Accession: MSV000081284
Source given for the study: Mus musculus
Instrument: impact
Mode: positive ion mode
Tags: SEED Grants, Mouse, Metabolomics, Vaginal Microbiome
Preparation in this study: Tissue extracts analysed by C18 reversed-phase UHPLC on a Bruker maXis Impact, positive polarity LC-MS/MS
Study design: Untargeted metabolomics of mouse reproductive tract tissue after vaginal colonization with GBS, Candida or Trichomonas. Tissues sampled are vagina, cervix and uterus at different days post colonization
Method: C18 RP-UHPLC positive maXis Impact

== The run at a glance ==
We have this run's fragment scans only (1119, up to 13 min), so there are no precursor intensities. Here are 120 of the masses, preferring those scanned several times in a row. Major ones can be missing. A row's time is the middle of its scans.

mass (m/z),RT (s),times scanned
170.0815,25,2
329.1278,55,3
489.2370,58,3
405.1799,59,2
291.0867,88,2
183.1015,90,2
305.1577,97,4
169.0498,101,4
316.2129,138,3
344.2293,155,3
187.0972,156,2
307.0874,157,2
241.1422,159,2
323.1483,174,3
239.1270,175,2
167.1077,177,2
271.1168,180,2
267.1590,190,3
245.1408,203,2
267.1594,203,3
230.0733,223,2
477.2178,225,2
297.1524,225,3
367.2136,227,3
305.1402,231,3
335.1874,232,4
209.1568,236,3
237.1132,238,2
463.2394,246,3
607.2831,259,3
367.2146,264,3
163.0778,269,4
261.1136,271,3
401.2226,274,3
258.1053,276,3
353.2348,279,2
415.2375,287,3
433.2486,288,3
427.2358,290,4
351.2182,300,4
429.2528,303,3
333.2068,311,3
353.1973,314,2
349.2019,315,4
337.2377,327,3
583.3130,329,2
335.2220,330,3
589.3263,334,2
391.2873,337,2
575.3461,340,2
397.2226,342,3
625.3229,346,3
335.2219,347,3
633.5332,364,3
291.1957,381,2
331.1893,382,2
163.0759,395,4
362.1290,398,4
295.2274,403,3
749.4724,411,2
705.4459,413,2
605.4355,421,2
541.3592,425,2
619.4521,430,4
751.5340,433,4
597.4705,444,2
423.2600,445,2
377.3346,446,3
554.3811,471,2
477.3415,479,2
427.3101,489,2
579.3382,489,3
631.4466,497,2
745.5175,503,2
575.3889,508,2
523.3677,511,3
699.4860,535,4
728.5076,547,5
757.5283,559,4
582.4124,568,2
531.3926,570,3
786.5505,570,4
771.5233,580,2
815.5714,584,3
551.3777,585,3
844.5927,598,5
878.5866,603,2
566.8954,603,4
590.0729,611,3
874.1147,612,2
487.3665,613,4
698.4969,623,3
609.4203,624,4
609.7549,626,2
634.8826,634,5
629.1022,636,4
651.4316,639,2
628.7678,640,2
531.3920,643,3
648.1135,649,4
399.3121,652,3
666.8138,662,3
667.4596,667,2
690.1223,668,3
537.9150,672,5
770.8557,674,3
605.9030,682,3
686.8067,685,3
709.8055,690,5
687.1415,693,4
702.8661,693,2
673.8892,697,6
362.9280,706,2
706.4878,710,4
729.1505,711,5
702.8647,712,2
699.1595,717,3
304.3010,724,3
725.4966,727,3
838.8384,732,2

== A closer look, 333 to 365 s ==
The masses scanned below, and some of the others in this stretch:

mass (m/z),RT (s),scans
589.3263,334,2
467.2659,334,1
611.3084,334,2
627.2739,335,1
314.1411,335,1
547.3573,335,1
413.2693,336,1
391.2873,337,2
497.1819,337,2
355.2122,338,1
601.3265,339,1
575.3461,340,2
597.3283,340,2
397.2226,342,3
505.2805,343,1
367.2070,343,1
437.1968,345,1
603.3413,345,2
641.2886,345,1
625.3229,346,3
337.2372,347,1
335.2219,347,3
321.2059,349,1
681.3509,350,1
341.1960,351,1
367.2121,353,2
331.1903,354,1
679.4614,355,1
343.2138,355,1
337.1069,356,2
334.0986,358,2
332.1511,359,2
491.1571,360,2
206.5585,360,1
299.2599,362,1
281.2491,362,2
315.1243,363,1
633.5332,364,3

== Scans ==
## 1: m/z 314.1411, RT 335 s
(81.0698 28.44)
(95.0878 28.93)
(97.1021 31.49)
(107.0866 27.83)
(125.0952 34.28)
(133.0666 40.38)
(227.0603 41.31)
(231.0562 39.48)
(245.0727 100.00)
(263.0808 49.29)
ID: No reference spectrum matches. No formula scored well. Low-mass fragments fit 107.0866 C8H11+, 97.1021 C7H13+, 81.0698 C6H9+.

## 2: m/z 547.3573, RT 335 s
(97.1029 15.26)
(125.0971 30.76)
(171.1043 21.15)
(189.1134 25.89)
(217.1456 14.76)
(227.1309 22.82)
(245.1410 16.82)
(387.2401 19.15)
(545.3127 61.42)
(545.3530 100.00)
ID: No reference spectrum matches. No formula scored well.

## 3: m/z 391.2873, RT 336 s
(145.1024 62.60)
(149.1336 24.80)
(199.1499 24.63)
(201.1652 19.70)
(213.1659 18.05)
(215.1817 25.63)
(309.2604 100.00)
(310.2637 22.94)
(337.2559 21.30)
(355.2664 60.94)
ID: Neutral formula C24H38O4 ([M+H]+); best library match 12-Ketolithocholic acid, SMILES CC(CCC(=O)O)C1CCC2C3CCC4CC(O)CCC4(C)C3CC(=O)C12C. (Steroids and steroid derivatives)

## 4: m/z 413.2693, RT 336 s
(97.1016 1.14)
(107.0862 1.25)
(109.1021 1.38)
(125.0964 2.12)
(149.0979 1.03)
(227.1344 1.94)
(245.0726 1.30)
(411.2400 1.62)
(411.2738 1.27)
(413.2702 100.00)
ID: Elutes with scan 3, and together they fit one molecule, C24H38O4, as [M+H]+ there and [M+Na]+ here. [M+Na]+ of C24H38O4; a weak lead is 12-Ketolithocholic acid, CC(CCC(=O)O)C1CCC2C3CCC4CC(O)CCC4(C)C3CC(=O)C12C or something close to it. This ion alone may not settle the call. (p = 0.69)

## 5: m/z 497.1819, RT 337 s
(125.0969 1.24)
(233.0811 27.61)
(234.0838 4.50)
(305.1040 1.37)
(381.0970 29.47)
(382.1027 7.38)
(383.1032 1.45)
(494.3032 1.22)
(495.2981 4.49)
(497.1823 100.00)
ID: Likely formula C25H30O9 ([M+Na]+, ion C25H30NaO9+). (p = 0.89) Likely class: Benzene and substituted derivatives.

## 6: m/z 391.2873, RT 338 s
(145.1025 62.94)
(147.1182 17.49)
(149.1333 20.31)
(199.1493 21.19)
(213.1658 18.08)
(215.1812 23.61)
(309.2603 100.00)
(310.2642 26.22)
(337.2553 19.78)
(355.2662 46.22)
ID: 12-Ketolithocholic acid, C24H38O4, [M+H]+, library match (level 2). SMILES CC(CCC(=O)O)C1CCC2C3CCC4CC(O)CCC4(C)C3CC(=O)C12C

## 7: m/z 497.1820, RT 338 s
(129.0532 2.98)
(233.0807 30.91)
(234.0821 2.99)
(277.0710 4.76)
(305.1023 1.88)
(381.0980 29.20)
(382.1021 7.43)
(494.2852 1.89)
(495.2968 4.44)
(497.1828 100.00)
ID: Likely formula C25H30O9 ([M+Na]+, ion C25H30NaO9+). (p = 0.89) Likely class: Benzene and substituted derivatives.

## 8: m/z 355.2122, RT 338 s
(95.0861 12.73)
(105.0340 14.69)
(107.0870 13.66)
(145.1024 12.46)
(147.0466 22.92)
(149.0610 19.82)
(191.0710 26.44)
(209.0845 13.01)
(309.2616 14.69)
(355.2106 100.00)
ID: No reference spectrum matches. No formula scored well. Low-mass fragments fit 145.1024 C11H13+, 107.0870 C8H11+, 95.0861 C7H11+.

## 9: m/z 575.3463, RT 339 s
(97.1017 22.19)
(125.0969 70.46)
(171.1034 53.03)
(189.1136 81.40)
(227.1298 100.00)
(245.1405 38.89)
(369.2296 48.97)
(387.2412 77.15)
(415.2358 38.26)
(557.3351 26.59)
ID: Best ion formula, uncertain: C29H51O11+.

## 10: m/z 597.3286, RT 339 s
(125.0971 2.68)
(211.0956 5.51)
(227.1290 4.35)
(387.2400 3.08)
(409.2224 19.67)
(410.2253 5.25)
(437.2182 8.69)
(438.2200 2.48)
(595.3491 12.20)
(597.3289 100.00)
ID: Best ion formula, uncertain: C29H50NaO11+.

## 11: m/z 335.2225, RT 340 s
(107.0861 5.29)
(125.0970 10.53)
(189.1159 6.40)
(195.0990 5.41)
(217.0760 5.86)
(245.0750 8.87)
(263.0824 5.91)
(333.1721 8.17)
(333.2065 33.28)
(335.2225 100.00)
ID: Best ion formula, uncertain: C20H31O4+.

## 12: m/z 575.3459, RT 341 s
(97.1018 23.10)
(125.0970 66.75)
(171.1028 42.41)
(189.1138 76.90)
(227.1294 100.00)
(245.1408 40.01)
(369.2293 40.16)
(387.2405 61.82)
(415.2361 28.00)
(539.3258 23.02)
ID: Best ion formula, uncertain: C29H51O11+.

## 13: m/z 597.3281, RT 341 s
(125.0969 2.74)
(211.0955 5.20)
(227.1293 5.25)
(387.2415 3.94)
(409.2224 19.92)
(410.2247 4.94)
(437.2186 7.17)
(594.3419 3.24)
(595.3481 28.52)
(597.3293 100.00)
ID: Ion formula C29H50NaO11+; adduct and structure open. (p = 0.98)

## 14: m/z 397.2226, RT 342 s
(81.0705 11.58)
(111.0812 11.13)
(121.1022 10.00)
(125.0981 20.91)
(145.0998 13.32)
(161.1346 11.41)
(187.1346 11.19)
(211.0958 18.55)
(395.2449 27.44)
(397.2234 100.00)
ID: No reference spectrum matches. No formula scored well. Low-mass fragments fit 121.1022 C9H13+, 81.0705 C6H9+.

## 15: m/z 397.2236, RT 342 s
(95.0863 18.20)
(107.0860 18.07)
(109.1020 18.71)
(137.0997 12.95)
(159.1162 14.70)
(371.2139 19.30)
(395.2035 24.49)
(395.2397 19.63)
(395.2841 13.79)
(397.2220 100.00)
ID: Best ion formula, uncertain: C21H33O7+.

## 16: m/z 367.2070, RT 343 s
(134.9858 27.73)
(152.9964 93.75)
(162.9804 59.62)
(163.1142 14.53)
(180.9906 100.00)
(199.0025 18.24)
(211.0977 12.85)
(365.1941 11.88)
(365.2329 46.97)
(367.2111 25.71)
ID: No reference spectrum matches. No formula scored well.

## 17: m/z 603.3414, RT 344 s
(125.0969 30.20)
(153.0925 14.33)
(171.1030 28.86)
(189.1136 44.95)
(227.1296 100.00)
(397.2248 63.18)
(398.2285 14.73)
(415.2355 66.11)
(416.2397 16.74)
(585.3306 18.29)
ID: Best ion formula, uncertain: C30H51O12+.

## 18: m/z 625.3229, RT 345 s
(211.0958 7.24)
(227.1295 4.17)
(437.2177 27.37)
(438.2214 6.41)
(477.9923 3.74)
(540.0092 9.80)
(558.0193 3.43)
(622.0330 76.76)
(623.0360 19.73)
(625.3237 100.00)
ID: Best ion formula, uncertain: C30H50NaO12+. This ion alone may not settle the call.

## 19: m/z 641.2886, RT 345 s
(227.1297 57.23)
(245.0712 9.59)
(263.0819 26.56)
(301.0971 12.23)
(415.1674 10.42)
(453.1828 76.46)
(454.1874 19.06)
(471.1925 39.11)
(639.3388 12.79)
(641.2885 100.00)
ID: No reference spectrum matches. Candidate ion formulas, none certain: C37H41N2O8+, score 0.32.

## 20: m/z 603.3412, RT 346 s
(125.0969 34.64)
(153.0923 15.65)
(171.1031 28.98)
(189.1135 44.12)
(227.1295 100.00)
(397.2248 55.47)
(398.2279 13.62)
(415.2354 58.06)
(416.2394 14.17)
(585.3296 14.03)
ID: Best ion formula, uncertain: C30H51O12+.

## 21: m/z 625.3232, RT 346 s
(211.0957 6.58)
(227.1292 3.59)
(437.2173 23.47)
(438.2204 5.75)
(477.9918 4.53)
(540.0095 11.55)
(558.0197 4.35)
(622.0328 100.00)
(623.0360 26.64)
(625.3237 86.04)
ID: Best ion formula, uncertain: C30H50NaO12+. This ion alone may not settle the call. Much of the strong signal is not assigned to this ion.

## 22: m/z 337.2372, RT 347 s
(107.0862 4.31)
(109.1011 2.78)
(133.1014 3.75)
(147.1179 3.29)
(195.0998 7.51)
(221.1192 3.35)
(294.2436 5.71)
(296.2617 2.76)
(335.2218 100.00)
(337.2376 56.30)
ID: Likely formula C18H34O4 ([M+Na]+, ion C18H34NaO4+).

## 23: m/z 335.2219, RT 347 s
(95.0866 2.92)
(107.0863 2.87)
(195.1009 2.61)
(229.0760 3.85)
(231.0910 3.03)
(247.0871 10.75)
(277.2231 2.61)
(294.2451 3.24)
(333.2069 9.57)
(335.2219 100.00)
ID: Ion formula C20H31O4+; adduct and structure open.

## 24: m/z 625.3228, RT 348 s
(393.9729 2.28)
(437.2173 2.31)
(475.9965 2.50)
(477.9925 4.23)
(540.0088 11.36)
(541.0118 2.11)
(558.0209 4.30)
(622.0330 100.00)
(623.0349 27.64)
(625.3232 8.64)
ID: Best ion formula, uncertain: C30H50NaO12+. This ion alone may not settle the call. Much of the strong signal is not assigned to this ion.

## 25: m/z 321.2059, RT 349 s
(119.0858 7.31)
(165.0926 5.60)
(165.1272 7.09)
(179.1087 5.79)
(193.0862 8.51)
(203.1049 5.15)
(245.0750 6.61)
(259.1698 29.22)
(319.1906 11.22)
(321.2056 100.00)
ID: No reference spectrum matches. Candidate ion formulas, none certain: C19H29O4+, score 0.69. The first would be C19H28O4 as [M+H]+. Low-mass fragments fit 119.0858 C9H11+.

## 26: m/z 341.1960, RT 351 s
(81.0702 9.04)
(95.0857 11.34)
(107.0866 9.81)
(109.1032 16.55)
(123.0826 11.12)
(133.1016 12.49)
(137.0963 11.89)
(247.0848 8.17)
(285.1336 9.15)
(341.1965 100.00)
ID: Best ion formula, uncertain: C18H29O6+. (p = 0.55)

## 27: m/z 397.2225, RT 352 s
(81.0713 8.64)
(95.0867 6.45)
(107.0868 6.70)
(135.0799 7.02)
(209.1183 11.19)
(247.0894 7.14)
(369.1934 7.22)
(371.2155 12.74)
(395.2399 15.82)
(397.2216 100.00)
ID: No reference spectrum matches. No formula scored well. Precursor loses C2H4 to 369.1934. Low-mass fragments fit 107.0868 C8H11+, 95.0867 C7H11+, 81.0713 C6H9+.

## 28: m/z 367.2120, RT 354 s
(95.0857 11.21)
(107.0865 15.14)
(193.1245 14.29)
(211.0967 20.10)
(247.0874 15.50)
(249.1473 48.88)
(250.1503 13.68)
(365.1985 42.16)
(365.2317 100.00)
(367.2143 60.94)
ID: Best ion formula, uncertain: C20H31O6+.

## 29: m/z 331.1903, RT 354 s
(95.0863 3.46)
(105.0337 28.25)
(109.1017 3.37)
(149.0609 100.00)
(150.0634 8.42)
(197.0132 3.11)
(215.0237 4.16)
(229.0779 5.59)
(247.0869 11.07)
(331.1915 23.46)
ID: Best ion formula, uncertain: C18H28NaO4+. (p = 0.70).
Candidates for C18H28O4 [M+Na]+, with the chance of each:
- 2-(2-heptoxyethoxy)ethyl benzoate, CCCCCCCOCCOCCOC(=O)c1ccccc1, p=0.33
- none of these, p=0.67

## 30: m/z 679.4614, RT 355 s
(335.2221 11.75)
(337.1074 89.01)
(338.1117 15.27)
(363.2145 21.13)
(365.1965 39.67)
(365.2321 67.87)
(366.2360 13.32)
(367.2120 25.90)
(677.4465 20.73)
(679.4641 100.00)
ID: Best ion formula, uncertain: C33H68NaO12+. This ion alone may not settle the call. (p = 0.71)

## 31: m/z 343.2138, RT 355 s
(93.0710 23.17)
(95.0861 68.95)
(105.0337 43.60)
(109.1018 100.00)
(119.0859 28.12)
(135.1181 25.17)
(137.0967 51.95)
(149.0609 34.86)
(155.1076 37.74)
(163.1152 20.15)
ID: Likely formula C18H30O6 ([M+H]+, ion C18H31O6+). (p = 0.81)

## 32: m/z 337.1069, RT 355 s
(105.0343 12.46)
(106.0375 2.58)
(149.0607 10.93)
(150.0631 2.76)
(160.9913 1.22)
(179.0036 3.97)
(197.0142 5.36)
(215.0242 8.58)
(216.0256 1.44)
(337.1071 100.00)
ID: [M+Na]+ of C18H18O5, probably Diethylene glycol dibenzoate, O=C(OCCOCCOC(=O)c1ccccc1)c1ccccc1.

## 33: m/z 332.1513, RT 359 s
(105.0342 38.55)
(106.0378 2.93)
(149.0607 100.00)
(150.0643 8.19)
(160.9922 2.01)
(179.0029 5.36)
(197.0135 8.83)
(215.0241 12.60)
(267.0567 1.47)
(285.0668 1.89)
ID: Appears at about the same time as scan 32, and the two masses fit one molecule, C18H18O5, as [M+Na]+ there and [M+NH4]+ here. Tentatively Diethylene glycol dibenzoate, O=C(OCCOCCOC(=O)c1ccccc1)c1ccccc1 (C18H18O5, [M+NH4]+). This ion alone may not settle the call. (p = 0.64)

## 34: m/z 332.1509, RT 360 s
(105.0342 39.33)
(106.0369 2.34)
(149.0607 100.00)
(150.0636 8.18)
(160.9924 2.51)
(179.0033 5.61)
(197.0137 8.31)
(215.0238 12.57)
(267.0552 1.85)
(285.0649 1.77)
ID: Elutes with scan 32, and together they fit one molecule, C18H18O5, as [M+Na]+ there and [M+NH4]+ here. C18H18O5, seen as [M+NH4]+; assigned to Diethylene glycol dibenzoate, O=C(OCCOCCOC(=O)c1ccccc1)c1ccccc1. (p = 0.95). Likely class: Benzene and substituted derivatives.
Candidates for C18H18O5 [M+NH4]+, with the chance of each:
- Diethylene glycol dibenzoate, O=C(OCCOCCOC(=O)c1ccccc1)c1ccccc1, p=0.95
- none of these, p=0.05

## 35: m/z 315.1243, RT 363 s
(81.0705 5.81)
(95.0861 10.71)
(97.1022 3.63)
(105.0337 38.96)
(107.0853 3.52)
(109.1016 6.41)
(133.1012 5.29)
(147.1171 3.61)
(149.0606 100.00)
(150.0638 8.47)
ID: [M+H]+ of C18H18O5, probably Diethylene glycol dibenzoate, O=C(OCCOCCOC(=O)c1ccccc1)c1ccccc1. (p = 0.80).
Candidates for C18H18O5 [M+H]+, with the chance of each:
- Diethylene glycol dibenzoate, O=C(OCCOCCOC(=O)c1ccccc1)c1ccccc1, p=0.80
- none of these, p=0.20

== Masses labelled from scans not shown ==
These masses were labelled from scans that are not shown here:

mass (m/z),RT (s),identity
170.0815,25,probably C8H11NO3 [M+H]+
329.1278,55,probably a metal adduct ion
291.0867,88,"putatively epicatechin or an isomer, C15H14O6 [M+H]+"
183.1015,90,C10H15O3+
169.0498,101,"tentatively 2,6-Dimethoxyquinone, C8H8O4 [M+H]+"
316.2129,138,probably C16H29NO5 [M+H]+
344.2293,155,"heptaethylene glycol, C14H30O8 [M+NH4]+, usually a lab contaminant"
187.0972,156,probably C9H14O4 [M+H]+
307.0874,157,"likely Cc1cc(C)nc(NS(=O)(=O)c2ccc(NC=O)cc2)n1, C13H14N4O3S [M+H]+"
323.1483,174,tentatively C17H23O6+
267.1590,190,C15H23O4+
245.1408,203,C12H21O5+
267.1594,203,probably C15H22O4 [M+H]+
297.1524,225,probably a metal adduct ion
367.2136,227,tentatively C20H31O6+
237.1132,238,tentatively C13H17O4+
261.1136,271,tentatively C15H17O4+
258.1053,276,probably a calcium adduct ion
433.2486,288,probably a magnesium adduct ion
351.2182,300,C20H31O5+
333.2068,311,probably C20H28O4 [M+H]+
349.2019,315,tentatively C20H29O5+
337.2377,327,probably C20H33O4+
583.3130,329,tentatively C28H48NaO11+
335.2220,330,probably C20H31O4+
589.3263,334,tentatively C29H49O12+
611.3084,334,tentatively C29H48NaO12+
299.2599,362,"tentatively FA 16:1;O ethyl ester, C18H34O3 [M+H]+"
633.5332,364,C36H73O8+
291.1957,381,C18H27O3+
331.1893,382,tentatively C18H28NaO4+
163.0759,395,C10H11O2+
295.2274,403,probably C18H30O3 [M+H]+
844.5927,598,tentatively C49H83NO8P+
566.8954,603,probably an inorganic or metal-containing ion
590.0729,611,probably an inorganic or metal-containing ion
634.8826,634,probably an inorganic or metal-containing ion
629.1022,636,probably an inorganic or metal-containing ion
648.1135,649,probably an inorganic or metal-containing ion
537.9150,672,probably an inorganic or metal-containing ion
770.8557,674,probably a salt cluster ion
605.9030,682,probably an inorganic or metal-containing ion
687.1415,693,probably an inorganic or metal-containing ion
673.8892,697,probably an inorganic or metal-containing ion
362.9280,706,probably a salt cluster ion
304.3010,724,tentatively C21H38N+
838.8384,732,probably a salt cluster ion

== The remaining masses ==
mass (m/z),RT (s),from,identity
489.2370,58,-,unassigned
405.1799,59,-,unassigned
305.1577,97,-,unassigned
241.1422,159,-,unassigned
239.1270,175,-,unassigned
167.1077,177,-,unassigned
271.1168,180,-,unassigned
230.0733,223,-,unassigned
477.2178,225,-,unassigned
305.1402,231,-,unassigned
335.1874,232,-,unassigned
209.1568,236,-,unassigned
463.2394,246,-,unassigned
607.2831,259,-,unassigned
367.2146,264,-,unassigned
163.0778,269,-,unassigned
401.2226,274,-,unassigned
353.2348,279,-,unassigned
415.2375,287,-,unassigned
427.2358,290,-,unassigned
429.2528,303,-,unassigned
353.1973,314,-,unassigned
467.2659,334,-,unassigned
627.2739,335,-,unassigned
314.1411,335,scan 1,unassigned
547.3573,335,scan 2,unassigned
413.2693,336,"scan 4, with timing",probably [M+Na]+ of the molecule that gives 391.2873 (putatively 12-Ketolithocholic acid)
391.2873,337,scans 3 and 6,"putatively 12-Ketolithocholic acid, C24H38O4 [M+H]+"
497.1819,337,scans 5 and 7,probably C25H30O9 [M+Na]+
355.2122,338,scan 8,unassigned
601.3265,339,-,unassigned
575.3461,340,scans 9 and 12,tentatively C29H51O11+
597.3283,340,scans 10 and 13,tentatively C29H50NaO11+
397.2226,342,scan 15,tentatively C21H33O7+
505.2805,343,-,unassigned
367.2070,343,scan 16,unassigned
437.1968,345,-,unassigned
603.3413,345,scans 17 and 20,tentatively C30H51O12+
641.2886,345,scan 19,unassigned
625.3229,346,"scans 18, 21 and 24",tentatively C30H50NaO12+
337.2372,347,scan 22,probably C18H34O4 [M+Na]+
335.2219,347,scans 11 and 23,tentatively C20H31O4+
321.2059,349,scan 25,unassigned
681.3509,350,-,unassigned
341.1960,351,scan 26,tentatively C18H29O6+
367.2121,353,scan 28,tentatively C20H31O6+
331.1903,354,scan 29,tentatively C18H28NaO4+
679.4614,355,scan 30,tentatively C33H68NaO12+
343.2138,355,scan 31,probably C18H30O6 [M+H]+
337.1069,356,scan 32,"likely Diethylene glycol dibenzoate, C18H18O5 [M+Na]+, usually a lab contaminant"
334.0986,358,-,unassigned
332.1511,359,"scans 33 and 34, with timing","probably [M+NH4]+ of the molecule that gives 315.1243 (likely Diethylene glycol dibenzoate), usually a lab contaminant"
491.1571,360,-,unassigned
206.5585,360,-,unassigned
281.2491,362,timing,probably [M+H-H2O]+ of the molecule that gives 299.2599 (tentatively FA 16:1;O ethyl ester)
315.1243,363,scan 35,"likely Diethylene glycol dibenzoate, C18H18O5 [M+H]+, usually a lab contaminant"
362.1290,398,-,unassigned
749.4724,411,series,"likely an ethoxylated polymer, one of a series with steps of C2H4O"
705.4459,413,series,"likely an ethoxylated polymer, one of a series with steps of C2H4O"
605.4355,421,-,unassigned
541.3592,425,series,"likely an ethoxylated polymer, one of a series with steps of C2H4O"
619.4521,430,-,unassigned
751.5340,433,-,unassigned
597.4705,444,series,"likely an ethoxylated polymer, one of a series with steps of C2H4O"
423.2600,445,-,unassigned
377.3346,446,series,"likely an ethoxylated polymer, one of a series with steps of C2H4O"
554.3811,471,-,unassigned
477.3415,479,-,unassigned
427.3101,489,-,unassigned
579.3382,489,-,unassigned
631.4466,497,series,"likely an ethoxylated polymer, one of a series with steps of C2H4O"
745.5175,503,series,"likely an ethoxylated polymer, one of a series with steps of C2H4O"
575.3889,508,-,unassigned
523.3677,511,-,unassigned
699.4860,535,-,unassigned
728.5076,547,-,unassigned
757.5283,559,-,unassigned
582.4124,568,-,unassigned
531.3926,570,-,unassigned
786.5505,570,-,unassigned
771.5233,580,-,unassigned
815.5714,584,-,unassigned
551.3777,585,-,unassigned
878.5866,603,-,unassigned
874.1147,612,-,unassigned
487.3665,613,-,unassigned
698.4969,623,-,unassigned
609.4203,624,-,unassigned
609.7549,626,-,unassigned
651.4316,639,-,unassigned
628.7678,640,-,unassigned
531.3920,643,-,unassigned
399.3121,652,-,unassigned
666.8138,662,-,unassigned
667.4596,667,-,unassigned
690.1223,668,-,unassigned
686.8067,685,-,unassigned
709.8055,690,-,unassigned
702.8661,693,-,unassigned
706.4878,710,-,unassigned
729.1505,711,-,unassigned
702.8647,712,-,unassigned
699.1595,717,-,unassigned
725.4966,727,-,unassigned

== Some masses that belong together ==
- At 337 s, 2 masses probably come from one molecule, putatively 12-Ketolithocholic acid (C24H38O4): 391.2873 [M+H]+ and 413.2693 [M+Na]+.
- At 362 s, 2 masses probably come from one molecule, tentatively FA 16:1;O ethyl ester (C18H34O3): 299.2599 [M+H]+ and 281.2491 [M+H-H2O]+.
- At 363 s, 2 masses probably come from one molecule, likely Diethylene glycol dibenzoate (C18H18O5), usually a lab contaminant: 315.1243 [M+H]+ and 332.1511 [M+NH4]+.